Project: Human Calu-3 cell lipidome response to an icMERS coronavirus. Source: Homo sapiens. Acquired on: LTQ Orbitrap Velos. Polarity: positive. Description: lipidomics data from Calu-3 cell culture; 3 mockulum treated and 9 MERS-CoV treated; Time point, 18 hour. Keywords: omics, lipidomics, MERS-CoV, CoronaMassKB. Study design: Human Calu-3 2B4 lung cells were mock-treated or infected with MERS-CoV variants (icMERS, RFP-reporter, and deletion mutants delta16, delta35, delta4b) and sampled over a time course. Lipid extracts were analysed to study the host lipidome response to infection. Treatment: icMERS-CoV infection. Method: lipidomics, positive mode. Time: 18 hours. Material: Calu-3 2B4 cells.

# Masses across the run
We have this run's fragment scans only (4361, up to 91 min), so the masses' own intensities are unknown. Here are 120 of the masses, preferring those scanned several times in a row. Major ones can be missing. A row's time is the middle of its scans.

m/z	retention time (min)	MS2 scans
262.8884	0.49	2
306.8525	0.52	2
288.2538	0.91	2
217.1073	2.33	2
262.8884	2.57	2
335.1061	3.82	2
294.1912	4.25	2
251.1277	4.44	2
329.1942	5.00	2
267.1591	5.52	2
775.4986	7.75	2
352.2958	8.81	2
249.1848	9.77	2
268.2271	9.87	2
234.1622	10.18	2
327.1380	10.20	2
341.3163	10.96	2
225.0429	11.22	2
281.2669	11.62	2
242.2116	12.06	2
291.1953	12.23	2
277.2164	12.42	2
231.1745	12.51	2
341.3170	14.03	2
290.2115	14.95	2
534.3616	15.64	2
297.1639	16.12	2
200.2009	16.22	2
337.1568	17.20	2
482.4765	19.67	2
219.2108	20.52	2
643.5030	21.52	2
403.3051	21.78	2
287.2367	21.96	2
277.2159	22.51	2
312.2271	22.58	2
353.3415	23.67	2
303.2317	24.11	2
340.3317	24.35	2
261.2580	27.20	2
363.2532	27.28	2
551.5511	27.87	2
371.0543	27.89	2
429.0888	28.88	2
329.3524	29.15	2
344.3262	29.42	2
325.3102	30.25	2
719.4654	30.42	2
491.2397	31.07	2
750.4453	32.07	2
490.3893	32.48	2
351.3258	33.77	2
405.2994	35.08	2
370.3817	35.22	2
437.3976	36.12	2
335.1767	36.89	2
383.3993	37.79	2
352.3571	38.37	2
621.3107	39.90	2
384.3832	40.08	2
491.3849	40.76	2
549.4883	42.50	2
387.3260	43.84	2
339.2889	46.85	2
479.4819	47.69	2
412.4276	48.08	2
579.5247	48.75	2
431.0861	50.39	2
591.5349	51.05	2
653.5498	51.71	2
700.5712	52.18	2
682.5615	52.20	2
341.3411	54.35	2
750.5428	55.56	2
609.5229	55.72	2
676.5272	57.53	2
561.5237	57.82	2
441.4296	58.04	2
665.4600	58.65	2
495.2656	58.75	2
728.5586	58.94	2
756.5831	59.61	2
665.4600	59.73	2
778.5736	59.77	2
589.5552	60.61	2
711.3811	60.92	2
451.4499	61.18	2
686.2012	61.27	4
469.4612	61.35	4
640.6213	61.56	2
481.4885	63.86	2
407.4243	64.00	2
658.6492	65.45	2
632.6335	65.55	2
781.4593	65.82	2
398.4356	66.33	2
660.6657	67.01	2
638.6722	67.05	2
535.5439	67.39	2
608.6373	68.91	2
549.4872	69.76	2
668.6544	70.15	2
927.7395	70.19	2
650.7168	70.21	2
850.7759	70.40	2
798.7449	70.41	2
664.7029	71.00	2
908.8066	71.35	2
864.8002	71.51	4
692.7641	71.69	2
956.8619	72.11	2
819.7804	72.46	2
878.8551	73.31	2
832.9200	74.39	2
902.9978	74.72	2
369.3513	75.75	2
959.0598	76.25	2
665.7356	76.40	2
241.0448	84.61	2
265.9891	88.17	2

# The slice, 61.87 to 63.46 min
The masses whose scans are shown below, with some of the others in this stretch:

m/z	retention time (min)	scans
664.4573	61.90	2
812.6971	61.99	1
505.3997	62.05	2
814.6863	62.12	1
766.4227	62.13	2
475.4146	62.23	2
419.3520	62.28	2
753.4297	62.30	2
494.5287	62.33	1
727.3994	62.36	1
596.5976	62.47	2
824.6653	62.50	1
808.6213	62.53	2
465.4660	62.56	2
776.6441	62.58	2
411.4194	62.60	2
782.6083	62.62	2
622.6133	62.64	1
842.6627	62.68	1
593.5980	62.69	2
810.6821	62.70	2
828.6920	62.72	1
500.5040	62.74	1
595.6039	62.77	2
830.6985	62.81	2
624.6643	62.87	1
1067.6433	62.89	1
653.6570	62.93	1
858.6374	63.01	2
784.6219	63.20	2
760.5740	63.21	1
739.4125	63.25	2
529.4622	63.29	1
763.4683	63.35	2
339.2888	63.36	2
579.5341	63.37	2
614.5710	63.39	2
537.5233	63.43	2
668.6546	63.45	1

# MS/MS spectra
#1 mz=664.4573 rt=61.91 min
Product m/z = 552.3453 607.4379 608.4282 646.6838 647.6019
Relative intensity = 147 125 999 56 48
Tentative composition C42H64O4P+. The selected precursor is its M+1 isotope peak.

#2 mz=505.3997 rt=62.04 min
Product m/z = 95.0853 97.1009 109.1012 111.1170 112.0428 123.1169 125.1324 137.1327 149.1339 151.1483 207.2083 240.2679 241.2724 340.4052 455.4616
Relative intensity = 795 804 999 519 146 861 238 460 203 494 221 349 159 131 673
Tentative composition C30H53N2O4+. This scan alone may not settle the call.
Assigned peaks: m/z 95.0853 C7H11+; m/z 97.1009 C7H13+; m/z 109.1012 C8H13+; m/z 111.1170 C8H15+; m/z 123.1169 C9H15+; m/z 125.1324 C9H17+; m/z 137.1327 C10H17+; m/z 151.1483 C11H19+; m/z 240.2679 C16H34N+

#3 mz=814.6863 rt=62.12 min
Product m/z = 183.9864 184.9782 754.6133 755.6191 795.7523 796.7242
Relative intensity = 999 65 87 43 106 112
Tentative composition C47H94N2O6P+. The selected precursor is its M+1 isotope peak.

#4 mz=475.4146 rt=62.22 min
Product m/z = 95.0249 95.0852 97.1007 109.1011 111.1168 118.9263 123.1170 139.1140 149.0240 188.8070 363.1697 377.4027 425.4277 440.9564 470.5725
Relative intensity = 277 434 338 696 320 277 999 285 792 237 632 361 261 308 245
Tentative composition C31H55O3+.

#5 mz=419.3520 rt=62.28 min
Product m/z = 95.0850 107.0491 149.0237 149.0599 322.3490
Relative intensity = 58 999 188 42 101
Tentatively octadecyl 3-(4-hydroxyphenyl)propanoate, CCCCCCCCCCCCCCCCCCOC(=O)CCc1ccc(O)cc1 or a related isomer (C27H46O3, [M+H]+).
Assigned peaks: m/z 95.0850 C7H11+; m/z 107.0491 C7H7O+; m/z 149.0599 C9H9O2+

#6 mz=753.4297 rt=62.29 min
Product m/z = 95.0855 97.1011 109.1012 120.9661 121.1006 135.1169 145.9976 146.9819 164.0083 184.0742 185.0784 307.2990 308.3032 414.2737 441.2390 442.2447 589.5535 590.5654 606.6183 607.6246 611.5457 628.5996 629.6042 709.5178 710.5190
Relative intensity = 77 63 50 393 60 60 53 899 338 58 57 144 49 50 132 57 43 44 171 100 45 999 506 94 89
Fragments with one fitting formula: 135.1169 C10H15+, 109.1012 C8H13+, 97.1011 C7H13+, 95.0855 C7H11+.

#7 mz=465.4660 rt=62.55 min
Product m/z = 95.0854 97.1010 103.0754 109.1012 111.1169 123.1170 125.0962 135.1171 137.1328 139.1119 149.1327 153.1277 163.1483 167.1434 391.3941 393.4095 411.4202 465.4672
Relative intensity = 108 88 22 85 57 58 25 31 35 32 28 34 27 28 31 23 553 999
Tentative composition C31H61O2+. This ion alone may not settle the call.
Assigned peaks: m/z 95.0854 C7H11+; m/z 97.1010 C7H13+; m/z 103.0754 C5H11O2+; m/z 109.1012 C8H13+; m/z 111.1169 C8H15+; m/z 123.1170 C9H15+; m/z 125.0962 C8H13O+; m/z 135.1171 C10H15+; m/z 137.1328 C10H17+; m/z 139.1119 C9H15O+; m/z 149.1327 C11H17+; m/z 153.1277 C10H17O+; m/z 163.1483 C12H19+; m/z 167.1434 C11H19O+; m/z 391.3941 C27H51O+ (C4H10O lost); m/z 393.4095 C27H53O+ (C4H8O lost); m/z 411.4202 C27H55O2+ (C4H6 lost); m/z 465.4672 C31H61O2+ precursor

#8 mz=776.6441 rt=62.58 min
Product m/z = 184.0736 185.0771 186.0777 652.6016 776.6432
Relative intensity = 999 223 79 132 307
Tentative composition C44H89NO7P+. The selected precursor is its M+2 isotope peak.

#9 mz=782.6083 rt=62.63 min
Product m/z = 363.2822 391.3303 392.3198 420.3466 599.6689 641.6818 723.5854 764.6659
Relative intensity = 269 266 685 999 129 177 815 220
Composition C45H85NO7P+; not identified further. This scan alone may not settle the call.
Assigned peaks: m/z 420.3466 C26H46NO3+

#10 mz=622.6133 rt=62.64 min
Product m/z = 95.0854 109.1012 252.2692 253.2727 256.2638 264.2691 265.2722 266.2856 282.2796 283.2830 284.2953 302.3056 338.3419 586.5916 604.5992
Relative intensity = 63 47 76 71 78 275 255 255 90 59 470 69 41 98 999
Composition C40H80NO3+; not identified further.

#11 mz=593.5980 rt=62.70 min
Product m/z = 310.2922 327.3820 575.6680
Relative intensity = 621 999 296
Tentative composition C38H77N2O2+. This scan alone may not settle the call. Much of the strong signal is not assigned to this ion.

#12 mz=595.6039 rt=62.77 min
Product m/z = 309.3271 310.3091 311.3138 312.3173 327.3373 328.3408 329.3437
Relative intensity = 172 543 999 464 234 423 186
Tentative composition C38H77N2O2+. The selected precursor is its M+2 isotope peak.

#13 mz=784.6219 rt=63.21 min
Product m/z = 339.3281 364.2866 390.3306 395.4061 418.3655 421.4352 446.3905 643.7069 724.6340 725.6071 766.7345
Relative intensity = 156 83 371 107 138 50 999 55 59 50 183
Lipid PE O-40:3 (C45H86NO7P, [M+H]+); chains and positions are not fixed. This scan alone may not settle the call.

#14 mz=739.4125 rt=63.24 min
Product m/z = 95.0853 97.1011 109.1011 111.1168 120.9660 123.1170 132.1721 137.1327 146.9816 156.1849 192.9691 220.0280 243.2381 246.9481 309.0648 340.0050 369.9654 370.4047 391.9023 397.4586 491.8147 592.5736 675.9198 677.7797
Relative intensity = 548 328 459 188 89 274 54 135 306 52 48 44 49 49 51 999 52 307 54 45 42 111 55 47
Fragments with one fitting formula: 137.1327 C10H17+, 123.1170 C9H15+, 111.1168 C8H15+, 109.1011 C8H13+, 97.1011 C7H13+, 95.0853 C7H11+.

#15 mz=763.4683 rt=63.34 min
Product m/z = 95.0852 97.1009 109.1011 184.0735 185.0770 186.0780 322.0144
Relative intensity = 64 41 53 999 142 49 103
Fragments with one fitting formula: 109.1011 C8H13+, 95.0852 C7H11+.

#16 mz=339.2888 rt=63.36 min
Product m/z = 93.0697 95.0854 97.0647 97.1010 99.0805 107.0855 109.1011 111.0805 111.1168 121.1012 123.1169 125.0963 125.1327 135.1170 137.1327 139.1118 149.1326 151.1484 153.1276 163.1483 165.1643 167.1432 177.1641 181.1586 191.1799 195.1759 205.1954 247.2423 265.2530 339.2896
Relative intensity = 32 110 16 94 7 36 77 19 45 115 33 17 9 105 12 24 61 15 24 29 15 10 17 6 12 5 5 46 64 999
C21H39O3+; most likely C21H40O4 as [M+H-H2O]+. No structure assigned.
Assigned peaks: m/z 93.0697 C7H9+; m/z 95.0854 C7H11+; m/z 97.0647 C6H9O+; m/z 97.1010 C7H13+; m/z 99.0805 C6H11O+; m/z 107.0855 C8H11+; m/z 109.1011 C8H13+; m/z 111.0805 C7H11O+; m/z 111.1168 C8H15+; m/z 121.1012 C9H13+; m/z 123.1169 C9H15+; m/z 125.0963 C8H13O+; m/z 125.1327 C9H17+; m/z 135.1170 C10H15+; m/z 137.1327 C10H17+; m/z 139.1118 C9H15O+; m/z 149.1326 C11H17+; m/z 151.1484 C11H19+; m/z 153.1276 C10H17O+; m/z 163.1483 C12H19+; m/z 165.1643 C12H21+; m/z 167.1432 C11H19O+; m/z 177.1641 C13H21+; m/z 181.1586 C12H21O+; m/z 191.1799 C14H23+; m/z 205.1954 C15H25+; m/z 247.2423 C18H31+ (C3H8O3 lost); m/z 265.2530 C18H33O+ (C3H6O2 lost); m/z 339.2896 C21H39O3+ precursor

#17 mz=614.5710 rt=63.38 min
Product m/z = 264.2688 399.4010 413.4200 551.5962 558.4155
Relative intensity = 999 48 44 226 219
Tentatively the lipid Cer 37:0;O4 (C37H75NO5, [M+H]+).
Assigned peaks: m/z 264.2688 C18H34N+

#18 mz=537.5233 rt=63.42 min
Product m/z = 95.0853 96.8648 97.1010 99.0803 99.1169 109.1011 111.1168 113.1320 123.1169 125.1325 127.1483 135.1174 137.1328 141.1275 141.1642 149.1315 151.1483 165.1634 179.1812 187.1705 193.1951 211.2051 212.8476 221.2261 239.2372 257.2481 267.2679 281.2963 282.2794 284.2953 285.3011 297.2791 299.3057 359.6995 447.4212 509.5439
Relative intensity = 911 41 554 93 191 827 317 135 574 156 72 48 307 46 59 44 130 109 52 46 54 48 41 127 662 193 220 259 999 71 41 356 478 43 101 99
Tentative composition C35H69O3+. This ion alone may not settle the call.
Assigned peaks: m/z 95.0853 C7H11+; m/z 97.1010 C7H13+; m/z 99.0803 C6H11O+; m/z 99.1169 C7H15+; m/z 109.1011 C8H13+; m/z 111.1168 C8H15+; m/z 113.1320 C8H17+; m/z 123.1169 C9H15+; m/z 125.1325 C9H17+; m/z 127.1483 C9H19+; m/z 135.1174 C10H15+; m/z 137.1328 C10H17+; m/z 141.1275 C9H17O+; m/z 141.1642 C10H21+; m/z 151.1483 C11H19+; m/z 165.1634 C12H21+; m/z 193.1951 C14H25+; m/z 211.2051 C14H27O+; m/z 221.2261 C16H29+; m/z 239.2372 C16H31O+; m/z 257.2481 C16H33O2+; m/z 267.2679 C18H35O+; m/z 297.2791 C19H37O2+

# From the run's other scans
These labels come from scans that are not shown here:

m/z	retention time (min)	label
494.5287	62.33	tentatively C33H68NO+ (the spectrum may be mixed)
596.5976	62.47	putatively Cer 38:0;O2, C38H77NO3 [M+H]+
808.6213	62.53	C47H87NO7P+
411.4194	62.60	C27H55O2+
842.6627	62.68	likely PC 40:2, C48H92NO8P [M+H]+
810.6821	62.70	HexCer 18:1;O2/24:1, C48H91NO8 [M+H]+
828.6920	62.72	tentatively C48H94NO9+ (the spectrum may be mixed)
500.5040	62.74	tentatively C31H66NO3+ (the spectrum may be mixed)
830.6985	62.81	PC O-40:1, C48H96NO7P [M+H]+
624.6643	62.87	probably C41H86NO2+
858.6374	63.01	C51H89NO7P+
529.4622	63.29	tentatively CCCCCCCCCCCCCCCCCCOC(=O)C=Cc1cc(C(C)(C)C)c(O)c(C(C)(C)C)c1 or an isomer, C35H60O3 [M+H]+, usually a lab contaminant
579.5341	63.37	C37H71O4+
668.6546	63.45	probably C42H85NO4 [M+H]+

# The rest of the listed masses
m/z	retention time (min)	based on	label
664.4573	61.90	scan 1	perhaps an isotope peak of C42H64O4P+
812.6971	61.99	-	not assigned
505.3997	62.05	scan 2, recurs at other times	tentatively C30H53N2O4+ (perhaps background, or a peak's tail)
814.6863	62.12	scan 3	perhaps an isotope peak of C47H94N2O6P+
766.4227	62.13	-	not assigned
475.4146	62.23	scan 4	tentatively C31H55O3+
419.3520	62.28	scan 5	tentatively octadecyl 3-(4-hydroxyphenyl)propanoate or an isomer, C27H46O3 [M+H]+, usually a lab contaminant
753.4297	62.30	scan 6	not assigned
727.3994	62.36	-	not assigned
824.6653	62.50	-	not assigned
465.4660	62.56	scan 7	tentatively C31H61O2+
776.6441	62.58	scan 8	perhaps an isotope peak of C44H89NO7P+
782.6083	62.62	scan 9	probably C45H85NO7P+
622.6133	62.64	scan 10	probably C40H80NO3+
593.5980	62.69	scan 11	tentatively C38H77N2O2+ (the spectrum may be mixed)
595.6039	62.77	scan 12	perhaps an isotope peak of C38H77N2O2+
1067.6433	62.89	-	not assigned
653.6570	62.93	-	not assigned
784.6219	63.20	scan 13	likely PE O-40:3, C45H86NO7P [M+H]+
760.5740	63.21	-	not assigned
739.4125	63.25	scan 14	not assigned
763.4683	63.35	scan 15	not assigned
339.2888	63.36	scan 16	probably C21H40O4 [M+H-H2O]+
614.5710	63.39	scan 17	tentatively Cer 37:0;O4, C37H75NO5 [M+H]+
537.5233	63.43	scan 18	tentatively C35H69O3+